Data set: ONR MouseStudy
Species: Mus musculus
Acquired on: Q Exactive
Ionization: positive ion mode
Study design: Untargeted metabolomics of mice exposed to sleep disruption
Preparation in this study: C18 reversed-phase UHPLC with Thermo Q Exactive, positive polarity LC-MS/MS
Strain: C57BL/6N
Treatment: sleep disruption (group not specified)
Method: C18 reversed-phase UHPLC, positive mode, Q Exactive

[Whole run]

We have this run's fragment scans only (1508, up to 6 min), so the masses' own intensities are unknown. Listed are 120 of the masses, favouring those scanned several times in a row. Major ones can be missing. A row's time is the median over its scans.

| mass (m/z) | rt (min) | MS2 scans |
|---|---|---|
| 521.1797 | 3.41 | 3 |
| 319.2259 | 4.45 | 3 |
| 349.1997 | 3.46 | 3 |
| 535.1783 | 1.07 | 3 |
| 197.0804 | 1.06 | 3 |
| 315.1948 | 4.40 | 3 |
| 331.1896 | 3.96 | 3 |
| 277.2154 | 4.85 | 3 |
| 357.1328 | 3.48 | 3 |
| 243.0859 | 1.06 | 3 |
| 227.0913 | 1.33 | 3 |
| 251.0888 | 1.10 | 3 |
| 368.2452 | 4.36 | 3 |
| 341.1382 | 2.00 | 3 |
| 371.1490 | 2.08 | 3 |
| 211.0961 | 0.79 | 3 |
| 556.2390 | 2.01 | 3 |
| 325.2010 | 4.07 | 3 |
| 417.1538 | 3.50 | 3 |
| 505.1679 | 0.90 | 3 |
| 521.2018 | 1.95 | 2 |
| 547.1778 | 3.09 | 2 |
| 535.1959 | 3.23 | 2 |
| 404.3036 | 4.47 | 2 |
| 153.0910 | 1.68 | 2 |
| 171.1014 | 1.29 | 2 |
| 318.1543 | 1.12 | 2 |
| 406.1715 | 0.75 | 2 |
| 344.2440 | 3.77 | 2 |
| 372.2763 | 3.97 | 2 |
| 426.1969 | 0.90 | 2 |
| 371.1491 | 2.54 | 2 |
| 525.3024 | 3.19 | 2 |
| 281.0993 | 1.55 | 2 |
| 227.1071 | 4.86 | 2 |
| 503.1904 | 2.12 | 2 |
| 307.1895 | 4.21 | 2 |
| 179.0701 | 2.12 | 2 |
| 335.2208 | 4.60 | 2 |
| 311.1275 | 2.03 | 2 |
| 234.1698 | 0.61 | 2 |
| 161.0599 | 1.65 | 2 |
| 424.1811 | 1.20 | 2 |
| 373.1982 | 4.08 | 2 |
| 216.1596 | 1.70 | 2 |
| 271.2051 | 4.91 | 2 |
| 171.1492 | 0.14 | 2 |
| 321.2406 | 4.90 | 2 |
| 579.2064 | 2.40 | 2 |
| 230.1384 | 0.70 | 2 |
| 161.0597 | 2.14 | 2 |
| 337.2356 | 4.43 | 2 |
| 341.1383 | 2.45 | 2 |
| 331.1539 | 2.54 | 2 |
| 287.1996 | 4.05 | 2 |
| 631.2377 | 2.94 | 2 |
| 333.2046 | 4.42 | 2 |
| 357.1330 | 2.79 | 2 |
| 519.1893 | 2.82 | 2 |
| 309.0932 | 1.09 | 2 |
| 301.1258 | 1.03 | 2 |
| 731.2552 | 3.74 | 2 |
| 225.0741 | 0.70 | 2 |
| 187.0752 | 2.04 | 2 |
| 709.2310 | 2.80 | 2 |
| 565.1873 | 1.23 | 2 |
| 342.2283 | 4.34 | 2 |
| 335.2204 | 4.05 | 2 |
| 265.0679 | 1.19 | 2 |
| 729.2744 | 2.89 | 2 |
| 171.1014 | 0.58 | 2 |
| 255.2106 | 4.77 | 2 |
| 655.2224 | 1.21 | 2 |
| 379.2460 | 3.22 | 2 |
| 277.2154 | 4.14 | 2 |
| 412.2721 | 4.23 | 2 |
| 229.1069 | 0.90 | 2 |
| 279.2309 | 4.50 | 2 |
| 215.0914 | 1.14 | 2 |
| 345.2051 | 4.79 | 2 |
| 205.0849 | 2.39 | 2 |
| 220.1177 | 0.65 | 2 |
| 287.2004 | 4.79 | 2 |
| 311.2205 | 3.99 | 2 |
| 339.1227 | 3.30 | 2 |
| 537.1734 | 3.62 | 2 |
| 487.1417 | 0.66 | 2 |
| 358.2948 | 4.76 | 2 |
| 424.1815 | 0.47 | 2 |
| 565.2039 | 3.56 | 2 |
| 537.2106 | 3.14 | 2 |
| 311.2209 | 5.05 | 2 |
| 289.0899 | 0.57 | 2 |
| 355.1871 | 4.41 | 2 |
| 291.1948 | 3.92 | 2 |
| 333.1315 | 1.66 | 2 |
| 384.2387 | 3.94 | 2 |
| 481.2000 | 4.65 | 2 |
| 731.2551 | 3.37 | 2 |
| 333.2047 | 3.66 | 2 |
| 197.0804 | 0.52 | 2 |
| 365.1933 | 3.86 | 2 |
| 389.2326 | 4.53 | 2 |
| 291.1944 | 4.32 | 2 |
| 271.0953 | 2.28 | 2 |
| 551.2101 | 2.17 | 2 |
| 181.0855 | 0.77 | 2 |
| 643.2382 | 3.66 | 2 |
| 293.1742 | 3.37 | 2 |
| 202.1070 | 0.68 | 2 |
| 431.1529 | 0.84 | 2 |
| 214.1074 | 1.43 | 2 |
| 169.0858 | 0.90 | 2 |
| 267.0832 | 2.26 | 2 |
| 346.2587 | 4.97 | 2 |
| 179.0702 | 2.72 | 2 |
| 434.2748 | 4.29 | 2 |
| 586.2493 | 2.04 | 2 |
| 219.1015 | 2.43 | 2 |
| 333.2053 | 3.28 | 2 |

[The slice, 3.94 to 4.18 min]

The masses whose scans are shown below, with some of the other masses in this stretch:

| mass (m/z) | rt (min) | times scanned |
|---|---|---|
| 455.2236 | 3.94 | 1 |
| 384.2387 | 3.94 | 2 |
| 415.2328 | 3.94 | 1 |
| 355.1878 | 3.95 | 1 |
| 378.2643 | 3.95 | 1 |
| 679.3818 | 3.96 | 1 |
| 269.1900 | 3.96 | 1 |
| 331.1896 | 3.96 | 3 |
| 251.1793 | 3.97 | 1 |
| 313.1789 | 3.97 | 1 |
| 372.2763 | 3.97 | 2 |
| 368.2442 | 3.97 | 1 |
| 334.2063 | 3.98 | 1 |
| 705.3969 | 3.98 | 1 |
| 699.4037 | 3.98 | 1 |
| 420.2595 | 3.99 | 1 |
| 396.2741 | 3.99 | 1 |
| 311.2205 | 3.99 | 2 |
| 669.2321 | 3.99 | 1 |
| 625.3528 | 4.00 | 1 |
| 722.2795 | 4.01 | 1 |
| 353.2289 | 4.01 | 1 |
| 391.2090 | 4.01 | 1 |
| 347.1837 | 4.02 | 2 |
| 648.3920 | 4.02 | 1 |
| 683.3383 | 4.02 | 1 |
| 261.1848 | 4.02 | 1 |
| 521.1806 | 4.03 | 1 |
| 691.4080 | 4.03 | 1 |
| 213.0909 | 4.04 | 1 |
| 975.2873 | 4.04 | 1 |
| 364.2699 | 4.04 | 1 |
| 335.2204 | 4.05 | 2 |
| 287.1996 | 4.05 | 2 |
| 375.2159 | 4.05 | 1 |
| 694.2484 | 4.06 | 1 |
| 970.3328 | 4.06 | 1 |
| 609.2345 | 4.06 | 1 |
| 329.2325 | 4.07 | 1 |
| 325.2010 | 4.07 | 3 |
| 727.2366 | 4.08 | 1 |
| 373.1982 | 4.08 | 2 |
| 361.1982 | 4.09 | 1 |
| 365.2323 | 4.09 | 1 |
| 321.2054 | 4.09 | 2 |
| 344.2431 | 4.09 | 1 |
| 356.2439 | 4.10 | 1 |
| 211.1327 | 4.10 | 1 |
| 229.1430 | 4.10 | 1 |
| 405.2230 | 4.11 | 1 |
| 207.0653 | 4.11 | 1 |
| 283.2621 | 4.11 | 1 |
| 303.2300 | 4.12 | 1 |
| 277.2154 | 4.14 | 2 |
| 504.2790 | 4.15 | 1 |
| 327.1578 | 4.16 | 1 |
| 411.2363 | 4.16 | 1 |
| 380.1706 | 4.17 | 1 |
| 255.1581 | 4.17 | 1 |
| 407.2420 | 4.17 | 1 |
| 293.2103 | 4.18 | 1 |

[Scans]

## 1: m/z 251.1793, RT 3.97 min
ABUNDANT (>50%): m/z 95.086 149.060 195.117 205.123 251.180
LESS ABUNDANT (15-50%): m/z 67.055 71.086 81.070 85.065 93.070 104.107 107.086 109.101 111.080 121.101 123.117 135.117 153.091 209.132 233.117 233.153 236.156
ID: Best ion formula, uncertain: C19H23+. (p = 0.68).
Peak formulas, by exact mass: 67.055: C5H7+ | 71.086: C5H11+ | 81.070: C6H9+ | 93.070: C7H9+ | 95.086: C7H11+ | 107.086: C8H11+ | 109.101: C8H13+ | 121.101: C9H13+ | 123.117: C9H15+ | 135.117: C10H15+ | 195.117: C15H15+ (loss of C4H8) | 209.132: C16H17+ (loss of C3H6) | 236.156: C18H20+• | 251.180: precursor

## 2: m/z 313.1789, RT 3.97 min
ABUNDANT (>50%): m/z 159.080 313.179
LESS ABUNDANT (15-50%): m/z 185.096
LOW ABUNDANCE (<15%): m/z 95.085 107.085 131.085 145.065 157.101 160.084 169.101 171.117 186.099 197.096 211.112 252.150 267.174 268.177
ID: Ion C20H25O3+, likely [M+H]+ of C20H24O3; structure open. (p = 0.82). Class: Prenol lipids.
Structure candidates, most likely first: C=C(C)c1ccc2c(c1)C(=O)CC1C(C)(C(=O)O)CCCC21C as [M+H]+ (in silico) 9% | 15-Hydroxy-7-oxodehydroabietic acid, CC(C)(O)c1ccc2c(c1)C(=O)CC1C(C)(C(=O)O)CCCC21C as [M+H-H2O]+ 8% | none of these 83%
Peak formulas, by exact mass: 145.065: C10H9O+ | 157.101: C12H13+ | 159.080: C11H11O+ | 185.096: C13H13O+ | 197.096: C14H13O+ | 211.112: C15H15O+ | 267.174: C19H23O+ (loss of CH2O2) | 313.179: precursor

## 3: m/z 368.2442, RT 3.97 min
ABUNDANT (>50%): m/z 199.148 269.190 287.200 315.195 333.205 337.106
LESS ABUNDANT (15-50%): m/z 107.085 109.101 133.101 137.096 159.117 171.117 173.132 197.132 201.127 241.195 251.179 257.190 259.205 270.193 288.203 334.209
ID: Ion C20H34NO5+, likely [M+NH4]+ of C20H30O5; structure open. (p = 0.96).
Peak formulas, by exact mass: 107.085: C8H11+ | 109.101: C8H13+ | 133.101: C10H13+ | 137.096: C9H13O+ | 159.117: C12H15+ | 171.117: C13H15+ | 173.132: C13H17+ | 197.132: C15H17+ | 199.148: C15H19+ | 201.127: C14H17O+ | 241.195: C18H25+ | 251.179: C19H23+ | 257.190: C18H25O+ | 259.205: C18H27O+ | 269.190: C19H25O+ | 287.200: C19H27O2+ | 315.195: C20H27O3+ (loss of 2 H2O + NH3) | 333.205: C20H29O4+ (loss of H2O + NH3)

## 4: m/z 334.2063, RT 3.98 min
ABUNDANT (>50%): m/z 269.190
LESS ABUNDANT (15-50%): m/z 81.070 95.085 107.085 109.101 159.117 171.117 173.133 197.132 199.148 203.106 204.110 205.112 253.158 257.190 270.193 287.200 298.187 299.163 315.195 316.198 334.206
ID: By mass alone: 173.133 C13H17+, 171.117 C13H15+, 159.117 C12H15+, 109.101 C8H13+, 107.085 C8H11+, 95.085 C7H11+, 81.070 C6H9+. No confident formula. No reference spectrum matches.

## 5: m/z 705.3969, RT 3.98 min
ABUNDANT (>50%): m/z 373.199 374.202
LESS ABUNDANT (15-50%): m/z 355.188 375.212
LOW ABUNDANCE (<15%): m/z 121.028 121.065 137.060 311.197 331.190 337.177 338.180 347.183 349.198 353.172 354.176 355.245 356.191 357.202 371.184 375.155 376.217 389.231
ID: Best ion formula, uncertain: C40H58NaO9+. Another ion of the same compound would help confirm this. (p = 0.74).
Peak formulas, by exact mass: 337.177: C20H26NaO3+ | 349.198: C18H30NaO5+ | 353.172: C20H26NaO4+ | 355.188: C20H28NaO4+ | 355.245: C18H36NaO5+ | 375.155: C22H24NaO4+

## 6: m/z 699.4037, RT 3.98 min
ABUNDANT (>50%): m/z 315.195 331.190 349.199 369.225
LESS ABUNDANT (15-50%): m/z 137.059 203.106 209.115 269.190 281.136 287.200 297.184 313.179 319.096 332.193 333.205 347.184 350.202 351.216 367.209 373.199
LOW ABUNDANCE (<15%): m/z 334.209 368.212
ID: No confident formula. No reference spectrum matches.

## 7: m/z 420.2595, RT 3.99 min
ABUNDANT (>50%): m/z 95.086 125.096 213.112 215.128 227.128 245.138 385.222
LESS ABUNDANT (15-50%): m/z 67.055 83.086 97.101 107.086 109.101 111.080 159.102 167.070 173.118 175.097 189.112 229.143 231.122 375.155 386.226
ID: Best ion formula, uncertain: C20H38NO8+.
Peak formulas, by exact mass: 67.055: C5H7+ | 83.086: C6H11+ | 95.086: C7H11+ | 97.101: C7H13+ | 107.086: C8H11+ | 109.101: C8H13+ | 111.080: C7H11O+ | 125.096: C8H13O+ | 159.102: C8H15O3+ | 167.070: C9H11O3+ | 173.118: C9H17O3+ | 175.097: C8H15O4+ | 189.112: C9H17O4+ | 213.112: C11H17O4+ | 215.128: C11H19O4+ | 227.128: C12H19O4+ | 229.143: C12H21O4+ | 231.122: C11H19O5+ | 245.138: C12H21O5+ | 385.222: C20H33O7+ (loss of H2O + NH3)

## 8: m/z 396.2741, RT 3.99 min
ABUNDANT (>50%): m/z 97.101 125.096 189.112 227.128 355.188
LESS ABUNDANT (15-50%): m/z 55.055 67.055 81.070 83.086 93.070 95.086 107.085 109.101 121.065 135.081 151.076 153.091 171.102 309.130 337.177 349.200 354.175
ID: Ion C22H38NO5+, likely [M+NH4]+ of C22H34O5; structure open. (p = 0.96).
Peak formulas, by exact mass: 55.055: C4H7+ | 67.055: C5H7+ | 81.070: C6H9+ | 83.086: C6H11+ | 93.070: C7H9+ | 95.086: C7H11+ | 97.101: C7H13+ | 107.085: C8H11+ | 109.101: C8H13+ | 125.096: C8H13O+ | 135.081: C9H11O+ | 151.076: C9H11O2+ | 153.091: C9H13O2+ | 171.102: C9H15O3+ | 189.112: C9H17O4+ | 227.128: C12H19O4+

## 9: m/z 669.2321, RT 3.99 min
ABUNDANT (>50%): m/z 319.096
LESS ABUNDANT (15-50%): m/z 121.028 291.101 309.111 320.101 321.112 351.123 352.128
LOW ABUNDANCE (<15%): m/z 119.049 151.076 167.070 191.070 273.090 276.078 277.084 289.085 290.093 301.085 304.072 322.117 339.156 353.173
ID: Best ion formula, uncertain: C38H37O11+. (p = 0.67).
Peak formulas, by exact mass: 119.049: C8H7O+ | 121.028: C7H5O2+ | 151.076: C9H11O2+ | 167.070: C9H11O3+ | 191.070: C11H11O3+ | 273.090: C19H13O2+ | 277.084: C18H13O3+ | 289.085: C19H13O3+ | 290.093: C19H14O3+• | 291.101: C19H15O3+ | 301.085: C20H13O3+ | 309.111: C19H17O4+ | 319.096: C20H15O4+ | 321.112: C20H17O4+ | 351.123: C21H19O5+ | 353.173: C22H25O4+

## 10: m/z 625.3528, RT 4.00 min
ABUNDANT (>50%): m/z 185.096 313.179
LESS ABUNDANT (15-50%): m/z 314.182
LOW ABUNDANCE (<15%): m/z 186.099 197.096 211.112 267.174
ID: Comes out with scan 2, and together they fit one molecule, C20H24O3, as [M+H]+ there and [2M+H]+ here. That would make the ion C40H49O6+.
Peak formulas, by exact mass: 185.096: C13H13O+ | 197.096: C14H13O+ | 211.112: C15H15O+ | 267.174: C19H23O+ | 313.179: C20H25O3+

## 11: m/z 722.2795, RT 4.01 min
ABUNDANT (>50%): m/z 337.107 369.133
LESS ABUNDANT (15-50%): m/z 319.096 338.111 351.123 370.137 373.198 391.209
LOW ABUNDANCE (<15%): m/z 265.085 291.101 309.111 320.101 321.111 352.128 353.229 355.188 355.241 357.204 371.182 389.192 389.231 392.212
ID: Best ion formula, uncertain: C38H44NO13+. (p = 0.54).
Peak formulas, by exact mass: 265.085: C17H13O3+ | 291.101: C19H15O3+ | 309.111: C19H17O4+ | 319.096: C20H15O4+ | 321.111: C20H17O4+ | 337.107: C20H17O5+ | 351.123: C21H19O5+ | 355.188: C22H27O4+ | 355.241: C27H31+ | 369.133: C21H21O6+ | 371.182: C29H23+ | 389.192: C29H25O+ | 389.231: C23H33O5+

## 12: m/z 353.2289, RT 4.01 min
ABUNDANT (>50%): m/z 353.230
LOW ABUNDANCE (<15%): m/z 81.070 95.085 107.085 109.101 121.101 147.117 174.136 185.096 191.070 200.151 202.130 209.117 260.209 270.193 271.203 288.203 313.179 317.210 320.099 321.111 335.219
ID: Tentatively the lipid FA 18:1;O3 (C18H34O5, [M+Na]+). This scan alone may not settle the call. (p = 0.51).
Peak formulas, by exact mass: 81.070: C6H9+ | 95.085: C7H11+ | 107.085: C8H11+ | 109.101: C8H13+ | 121.101: C9H13+ | 147.117: C11H15+ | 335.219: C18H32NaO4+ (loss of H2O) | 353.230: precursor

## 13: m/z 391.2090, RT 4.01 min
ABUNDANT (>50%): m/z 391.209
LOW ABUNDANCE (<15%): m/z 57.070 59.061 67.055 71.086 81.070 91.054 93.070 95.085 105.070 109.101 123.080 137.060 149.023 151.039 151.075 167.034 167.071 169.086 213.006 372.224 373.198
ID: Best ion formula, uncertain: C20H32NaO6+. (p = 0.59).
Peak formulas, by exact mass: 57.070: C4H9+ | 67.055: C5H7+ | 71.086: C5H11+ | 81.070: C6H9+ | 91.054: C7H7+ | 93.070: C7H9+ | 95.085: C7H11+ | 105.070: C8H9+ | 109.101: C8H13+ | 123.080: C8H11O+ | 149.023: C8H5O3+ | 151.039: C8H7O3+ | 151.075: C9H11O2+ | 167.034: C8H7O4+ | 167.071: C9H11O3+ | 169.086: C9H13O3+ | 373.198: C20H30NaO5+ (loss of H2O) | 391.209: precursor

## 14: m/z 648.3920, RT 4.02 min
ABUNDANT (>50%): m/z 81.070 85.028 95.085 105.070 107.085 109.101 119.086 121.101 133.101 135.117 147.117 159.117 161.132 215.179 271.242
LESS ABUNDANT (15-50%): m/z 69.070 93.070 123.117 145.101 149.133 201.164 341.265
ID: [M+NH4]+ of C32H54O12; a weak lead is Lyciumoside I, C=CC(C)(CCC=C(C)CCC=C(C)CCC=C(C)COC1OC(CO)C(O)C(O)C1O)OC1OC(CO)C(O)C(O)C1O or something close to it. (p = 0.53). Class: Prenol lipids.
Peak formulas, by exact mass: 69.070: C5H9+ | 81.070: C6H9+ | 85.028: C4H5O2+ | 93.070: C7H9+ | 95.085: C7H11+ | 105.070: C8H9+ | 107.085: C8H11+ | 109.101: C8H13+ | 119.086: C9H11+ | 121.101: C9H13+ | 123.117: C9H15+ | 133.101: C10H13+ | 135.117: C10H15+ | 145.101: C11H13+ | 147.117: C11H15+ | 149.133: C11H17+ | 159.117: C12H15+ | 161.132: C12H17+ | 201.164: C15H21+ | 215.179: C16H23+ | 271.242: C20H31+

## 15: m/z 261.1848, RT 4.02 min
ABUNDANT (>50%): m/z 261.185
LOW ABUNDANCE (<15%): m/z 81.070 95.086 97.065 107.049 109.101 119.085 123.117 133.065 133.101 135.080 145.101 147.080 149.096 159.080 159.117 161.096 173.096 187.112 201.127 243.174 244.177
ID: Ion C17H25O2+, likely [M+H]+ of C17H24O2; structure open. (p = 0.85).
Peak formulas, by exact mass: 81.070: C6H9+ | 95.086: C7H11+ | 97.065: C6H9O+ | 107.049: C7H7O+ | 109.101: C8H13+ | 119.085: C9H11+ | 123.117: C9H15+ | 133.065: C9H9O+ | 133.101: C10H13+ | 135.080: C9H11O+ | 145.101: C11H13+ | 147.080: C10H11O+ | 149.096: C10H13O+ | 159.080: C11H11O+ | 159.117: C12H15+ | 161.096: C11H13O+ | 173.096: C12H13O+ (loss of C5H12O) | 187.112: C13H15O+ (loss of C4H10O) | 201.127: C14H17O+ (loss of C3H8O) | 243.174: C17H23O+ (loss of H2O) | 261.185: precursor

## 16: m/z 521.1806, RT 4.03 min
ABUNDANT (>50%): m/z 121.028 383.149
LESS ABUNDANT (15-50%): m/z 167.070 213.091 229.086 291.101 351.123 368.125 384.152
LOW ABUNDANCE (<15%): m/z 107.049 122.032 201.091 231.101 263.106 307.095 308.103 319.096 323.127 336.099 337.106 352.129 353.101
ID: Ion C29H29O9+, likely [M+H]+ of C29H28O9; structure open. (p = 0.71).
Peak formulas, by exact mass: 107.049: C7H7O+ | 121.028: C7H5O2+ | 167.070: C9H11O3+ | 201.091: C13H13O2+ | 213.091: C14H13O2+ | 229.086: C14H13O3+ | 231.101: C14H15O3+ | 263.106: C18H15O2+ | 291.101: C19H15O3+ | 307.095: C19H15O4+ | 319.096: C20H15O4+ | 323.127: C20H19O4+ | 337.106: C20H17O5+ | 351.123: C21H19O5+ | 353.101: C20H17O6+ | 368.125: C21H20O6+• | 383.149: C22H23O6+

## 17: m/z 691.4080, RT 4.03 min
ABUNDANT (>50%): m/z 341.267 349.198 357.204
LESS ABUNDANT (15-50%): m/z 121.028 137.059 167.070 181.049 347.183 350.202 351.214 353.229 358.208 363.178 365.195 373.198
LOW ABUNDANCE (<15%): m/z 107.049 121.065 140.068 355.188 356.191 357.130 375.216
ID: No confident formula. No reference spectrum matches.

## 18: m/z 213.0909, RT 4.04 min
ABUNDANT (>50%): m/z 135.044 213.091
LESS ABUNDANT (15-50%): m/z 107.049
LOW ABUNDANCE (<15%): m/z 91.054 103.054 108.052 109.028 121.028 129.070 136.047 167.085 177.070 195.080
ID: Composition C14H13O2+; not identified further. (p = 1.00). Class: Stilbenes.
Peak formulas, by exact mass: 91.054: C7H7+ | 103.054: C8H7+ | 107.049: C7H7O+ | 121.028: C7H5O2+ (loss of C7H8) | 135.044: C8H7O2+ (loss of C6H6) | 167.085: C13H11+ (loss of CH2O2) | 195.080: C14H11O+ (loss of H2O) | 213.091: precursor

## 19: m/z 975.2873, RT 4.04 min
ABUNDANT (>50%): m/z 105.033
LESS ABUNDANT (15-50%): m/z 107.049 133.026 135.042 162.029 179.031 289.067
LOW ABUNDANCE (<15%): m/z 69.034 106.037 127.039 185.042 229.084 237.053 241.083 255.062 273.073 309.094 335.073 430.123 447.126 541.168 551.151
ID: Best ion formula, uncertain: C47H52NaO21+. (p = 0.56).
Peak formulas, by exact mass: 69.034: C4H5O+ | 105.033: C7H5O+ | 107.049: C7H7O+ | 127.039: C6H7O3+ | 133.026: C6H6NaO2+ | 135.042: C6H8NaO2+ | 162.029: C7H7NaO3+• | 179.031: C7H8NaO4+ | 229.084: C12H14NaO3+ | 237.053: C13H10NaO3+ | 241.083: C13H14NaO3+ | 255.062: C13H12NaO4+ | 273.073: C13H14NaO5+ | 289.067: C13H14NaO6+ | 309.094: C13H18NaO7+ | 335.073: C14H16NaO8+ | 551.151: C27H28NaO11+

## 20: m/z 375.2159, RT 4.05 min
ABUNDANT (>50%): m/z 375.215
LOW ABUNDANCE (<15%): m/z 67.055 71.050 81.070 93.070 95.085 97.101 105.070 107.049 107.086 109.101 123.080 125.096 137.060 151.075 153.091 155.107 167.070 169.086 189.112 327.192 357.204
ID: Best ion formula, uncertain: C22H31O5+. (p = 0.61).
Peak formulas, by exact mass: 67.055: C5H7+ | 71.050: C4H7O+ | 81.070: C6H9+ | 93.070: C7H9+ | 95.085: C7H11+ | 97.101: C7H13+ | 105.070: C8H9+ | 107.049: C7H7O+ | 107.086: C8H11+ | 109.101: C8H13+ | 123.080: C8H11O+ | 125.096: C8H13O+ | 151.075: C9H11O2+ | 153.091: C9H13O2+ | 155.107: C9H15O2+ | 167.070: C9H11O3+ | 169.086: C9H13O3+ | 189.112: C9H17O4+ | 357.204: C22H29O4+ (loss of H2O) | 375.215: precursor

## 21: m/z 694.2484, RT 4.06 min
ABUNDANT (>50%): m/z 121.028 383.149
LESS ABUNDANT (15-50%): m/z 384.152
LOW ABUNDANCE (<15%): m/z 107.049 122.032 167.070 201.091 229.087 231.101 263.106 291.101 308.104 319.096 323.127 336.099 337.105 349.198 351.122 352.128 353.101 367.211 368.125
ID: Ion C36H40NO13+, likely [M+NH4]+ of C36H36O13; structure open. (p = 0.93).
Peak formulas, by exact mass: 107.049: C7H7O+ | 121.028: C7H5O2+ | 167.070: C9H11O3+ | 229.087: C14H13O3+ | 231.101: C14H15O3+ | 263.106: C18H15O2+ | 291.101: C19H15O3+ | 319.096: C20H15O4+ | 323.127: C20H19O4+ | 351.122: C21H19O5+ | 383.149: C22H23O6+

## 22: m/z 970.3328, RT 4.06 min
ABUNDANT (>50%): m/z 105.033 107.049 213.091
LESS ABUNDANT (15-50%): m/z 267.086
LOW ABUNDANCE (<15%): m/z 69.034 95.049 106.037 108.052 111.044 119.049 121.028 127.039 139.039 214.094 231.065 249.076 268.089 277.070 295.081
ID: Ion C47H56NO21+, likely [M+NH4]+ of C47H52O21; structure open. (p = 0.86).
Peak formulas, by exact mass: 69.034: C4H5O+ | 105.033: C7H5O+ | 107.049: C7H7O+ | 119.049: C8H7O+ | 127.039: C6H7O3+ | 213.091: C14H13O2+ | 249.076: C13H13O5+ | 267.086: C13H15O6+

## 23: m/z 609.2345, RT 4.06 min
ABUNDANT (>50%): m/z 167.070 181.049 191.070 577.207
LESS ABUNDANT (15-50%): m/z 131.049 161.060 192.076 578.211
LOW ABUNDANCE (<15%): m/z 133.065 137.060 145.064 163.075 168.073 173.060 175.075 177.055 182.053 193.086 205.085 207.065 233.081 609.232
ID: Best ion formula, uncertain: C33H37O11+. (p = 0.51).
Peak formulas, by exact mass: 131.049: C9H7O+ | 133.065: C9H9O+ | 145.064: C10H9O+ | 161.060: C10H9O2+ | 163.075: C10H11O2+ | 167.070: C9H11O3+ | 173.060: C11H9O2+ | 175.075: C11H11O2+ | 177.055: C10H9O3+ | 181.049: C9H9O4+ | 191.070: C11H11O3+ | 193.086: C11H13O3+ | 205.085: C12H13O3+ | 207.065: C11H11O4+ | 233.081: C13H13O4+ | 577.207: C32H33O10+ (loss of CH4O) | 609.232: precursor

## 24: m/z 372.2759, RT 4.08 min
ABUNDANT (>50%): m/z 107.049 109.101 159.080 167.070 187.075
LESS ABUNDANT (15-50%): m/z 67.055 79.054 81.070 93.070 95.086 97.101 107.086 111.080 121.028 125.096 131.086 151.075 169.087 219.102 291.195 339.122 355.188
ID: Best ion formula, uncertain: C20H38NO5+. This scan alone may not settle the call. (p = 0.68).
Structure candidates for C20H34O5 [M+NH4]+, most likely first: 13,14-dihydro-15-keto-PGF2alpha (LMFA03010027), CCCCCC(=O)CCC1C(O)CC(O)C1CC=CCCCC(=O)O 23% | none of these 77%
Peak formulas, by exact mass: 67.055: C5H7+ | 79.054: C6H7+ | 81.070: C6H9+ | 93.070: C7H9+ | 95.086: C7H11+ | 97.101: C7H13+ | 107.049: C7H7O+ | 107.086: C8H11+ | 109.101: C8H13+ | 111.080: C7H11O+ | 121.028: C7H5O2+ | 125.096: C8H13O+ | 131.086: C10H11+ | 151.075: C9H11O2+ | 159.080: C11H11O+ | 167.070: C9H11O3+ | 169.087: C9H13O3+ | 187.075: C12H11O2+ | 291.195: C18H27O3+

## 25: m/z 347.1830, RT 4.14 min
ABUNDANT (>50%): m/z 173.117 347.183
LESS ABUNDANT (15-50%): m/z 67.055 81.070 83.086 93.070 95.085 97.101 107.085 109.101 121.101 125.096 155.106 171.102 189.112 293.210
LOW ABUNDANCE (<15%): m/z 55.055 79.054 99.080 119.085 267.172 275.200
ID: Best ion formula, uncertain: C20H27O5+. This scan alone may not settle the call. (p = 0.79).
Peak formulas, by exact mass: 55.055: C4H7+ | 67.055: C5H7+ | 79.054: C6H7+ | 81.070: C6H9+ | 83.086: C6H11+ | 93.070: C7H9+ | 95.085: C7H11+ | 97.101: C7H13+ | 99.080: C6H11O+ | 107.085: C8H11+ | 109.101: C8H13+ | 119.085: C9H11+ | 121.101: C9H13+ | 125.096: C8H13O+ | 155.106: C9H15O2+ | 171.102: C9H15O3+ | 173.117: C9H17O3+ | 189.112: C9H17O4+ | 275.200: C18H27O2+ (loss of C2O3) | 347.183: precursor

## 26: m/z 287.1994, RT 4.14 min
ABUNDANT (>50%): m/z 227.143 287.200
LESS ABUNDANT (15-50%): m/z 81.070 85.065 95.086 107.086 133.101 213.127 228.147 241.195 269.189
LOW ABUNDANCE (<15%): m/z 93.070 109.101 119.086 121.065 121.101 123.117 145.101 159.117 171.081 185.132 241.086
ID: Composition C19H27O2+; not identified further. (p = 1.00).
Peak formulas, by exact mass: 81.070: C6H9+ | 85.065: C5H9O+ | 93.070: C7H9+ | 95.086: C7H11+ | 107.086: C8H11+ | 109.101: C8H13+ | 119.086: C9H11+ | 121.101: C9H13+ | 123.117: C9H15+ | 133.101: C10H13+ | 145.101: C11H13+ | 159.117: C12H15+ | 171.081: C12H11O+ | 185.132: C14H17+ | 213.127: C15H17O+ (loss of C4H10O) | 227.143: C16H19O+ (loss of C3H8O) | 241.195: C18H25+ (loss of CH2O2) | 269.189: C19H25O+ (loss of H2O) | 287.200: precursor

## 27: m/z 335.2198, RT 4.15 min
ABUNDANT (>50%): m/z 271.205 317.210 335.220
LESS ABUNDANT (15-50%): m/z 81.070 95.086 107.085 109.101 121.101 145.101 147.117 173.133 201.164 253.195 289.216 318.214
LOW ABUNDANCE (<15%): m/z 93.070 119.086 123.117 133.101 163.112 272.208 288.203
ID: Composition C20H31O4+; not identified further. (p = 1.00).
Peak formulas, by exact mass: 81.070: C6H9+ | 93.070: C7H9+ | 95.086: C7H11+ | 107.085: C8H11+ | 109.101: C8H13+ | 119.086: C9H11+ | 121.101: C9H13+ | 123.117: C9H15+ | 133.101: C10H13+ | 145.101: C11H13+ | 147.117: C11H15+ | 163.112: C11H15O+ | 173.133: C13H17+ | 201.164: C15H21+ | 253.195: C19H25+ | 271.205: C19H27O+ (loss of CH2O2 + H2O) | 289.216: C19H29O2+ (loss of CH2O2) | 317.210: C20H29O3+ (loss of H2O) | 335.220: precursor

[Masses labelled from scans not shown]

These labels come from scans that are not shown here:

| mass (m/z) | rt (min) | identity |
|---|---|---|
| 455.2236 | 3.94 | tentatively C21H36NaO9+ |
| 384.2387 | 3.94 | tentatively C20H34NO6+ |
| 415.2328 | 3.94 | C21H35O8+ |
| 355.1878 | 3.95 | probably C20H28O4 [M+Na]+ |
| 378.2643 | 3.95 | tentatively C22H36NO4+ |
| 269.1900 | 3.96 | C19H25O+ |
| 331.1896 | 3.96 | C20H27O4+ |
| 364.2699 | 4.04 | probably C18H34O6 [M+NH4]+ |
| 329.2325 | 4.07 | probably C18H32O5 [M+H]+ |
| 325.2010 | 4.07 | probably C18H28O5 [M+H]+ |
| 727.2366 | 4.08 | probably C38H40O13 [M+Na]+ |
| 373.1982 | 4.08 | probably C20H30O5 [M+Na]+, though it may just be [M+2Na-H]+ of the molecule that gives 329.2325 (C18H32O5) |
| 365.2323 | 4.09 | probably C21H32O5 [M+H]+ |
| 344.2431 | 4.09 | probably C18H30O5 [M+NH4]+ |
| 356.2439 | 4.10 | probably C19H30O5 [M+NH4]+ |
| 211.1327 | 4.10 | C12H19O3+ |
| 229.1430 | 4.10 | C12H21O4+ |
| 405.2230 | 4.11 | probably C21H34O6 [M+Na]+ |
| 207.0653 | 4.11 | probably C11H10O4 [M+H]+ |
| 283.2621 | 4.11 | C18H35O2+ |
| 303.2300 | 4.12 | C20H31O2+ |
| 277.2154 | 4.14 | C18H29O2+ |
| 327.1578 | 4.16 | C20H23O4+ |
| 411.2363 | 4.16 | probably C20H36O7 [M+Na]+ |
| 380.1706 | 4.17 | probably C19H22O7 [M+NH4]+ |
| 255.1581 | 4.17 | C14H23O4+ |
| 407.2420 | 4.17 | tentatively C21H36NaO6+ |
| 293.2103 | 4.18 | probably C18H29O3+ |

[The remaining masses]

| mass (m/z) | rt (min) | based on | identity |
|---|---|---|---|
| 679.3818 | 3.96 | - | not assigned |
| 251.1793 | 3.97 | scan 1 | tentatively C19H23+ |
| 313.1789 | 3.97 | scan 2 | probably C20H24O3 [M+H]+ |
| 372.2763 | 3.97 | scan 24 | tentatively C20H38NO5+ |
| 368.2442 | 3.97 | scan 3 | probably C20H30O5 [M+NH4]+ |
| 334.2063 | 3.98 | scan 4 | not assigned |
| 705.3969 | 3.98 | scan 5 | tentatively C40H58NaO9+ |
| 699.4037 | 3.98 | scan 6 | not assigned |
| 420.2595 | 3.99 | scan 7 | tentatively C20H38NO8+ |
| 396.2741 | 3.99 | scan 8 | probably C22H34O5 [M+NH4]+ |
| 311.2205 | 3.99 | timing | probably [M+H-H2O]+ of the molecule that gives 329.2325 (C18H32O5) |
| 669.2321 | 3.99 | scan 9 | tentatively C38H37O11+ |
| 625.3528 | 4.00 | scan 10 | C40H49O6+ |
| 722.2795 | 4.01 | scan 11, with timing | probably [M+NH4]+ of the molecule that gives 727.2366 (C38H40O13) |
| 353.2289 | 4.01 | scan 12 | tentatively FA 18:1;O3, C18H34O5 [M+Na]+ |
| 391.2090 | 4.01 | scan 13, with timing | tentatively C20H32NaO6+, though it may just be [M+2Na-H]+ of the molecule that gives 364.2699 (C18H34O6) |
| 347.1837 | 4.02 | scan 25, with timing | tentatively C20H27O5+, though it may just be [M+Na]+ of the molecule that gives 325.2010 (C18H28O5) |
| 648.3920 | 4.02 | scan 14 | tentatively Lyciumoside I or an isomer, C32H54O12 [M+NH4]+ |
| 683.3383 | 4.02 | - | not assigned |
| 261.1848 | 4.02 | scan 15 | probably C17H24O2 [M+H]+ |
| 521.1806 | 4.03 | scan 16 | probably C29H28O9 [M+H]+ |
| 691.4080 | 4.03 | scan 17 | not assigned |
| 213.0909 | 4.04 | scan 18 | C14H13O2+ |
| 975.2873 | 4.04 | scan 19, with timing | probably [M+Na]+ of the molecule that gives 970.3328 (C47H52O21) |
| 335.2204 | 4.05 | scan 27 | C20H31O4+ |
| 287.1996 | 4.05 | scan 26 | C19H27O2+ |
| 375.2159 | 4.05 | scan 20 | tentatively C22H31O5+ |
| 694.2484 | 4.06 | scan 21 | probably C36H36O13 [M+NH4]+ |
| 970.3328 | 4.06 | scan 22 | probably C47H52O21 [M+NH4]+ |
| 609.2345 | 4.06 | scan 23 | tentatively C33H37O11+ |
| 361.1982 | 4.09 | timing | probably [M+Na]+ of the molecule that gives 356.2439 (C19H30O5) |
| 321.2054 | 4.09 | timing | probably [M+H-H2O]+ of the molecule that gives 356.2439 (C19H30O5) |
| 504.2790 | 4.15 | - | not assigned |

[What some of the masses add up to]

- At 4.06 min, 2 masses probably come from one molecule, C47H52O21: 970.3328 [M+NH4]+ and 975.2873 [M+Na]+.
- At 4.07 min, 2 masses probably come from one molecule, C18H32O5: 329.2325 [M+H]+ and 311.2205 [M+H-H2O]+.
- At 4.08 min, 2 masses probably come from one molecule, C38H40O13: 727.2366 [M+Na]+ and 722.2795 [M+NH4]+.
- At 4.10 min, 3 masses probably come from one molecule, C19H30O5: 356.2439 [M+NH4]+, 361.1982 [M+Na]+ and 321.2054 [M+H-H2O]+.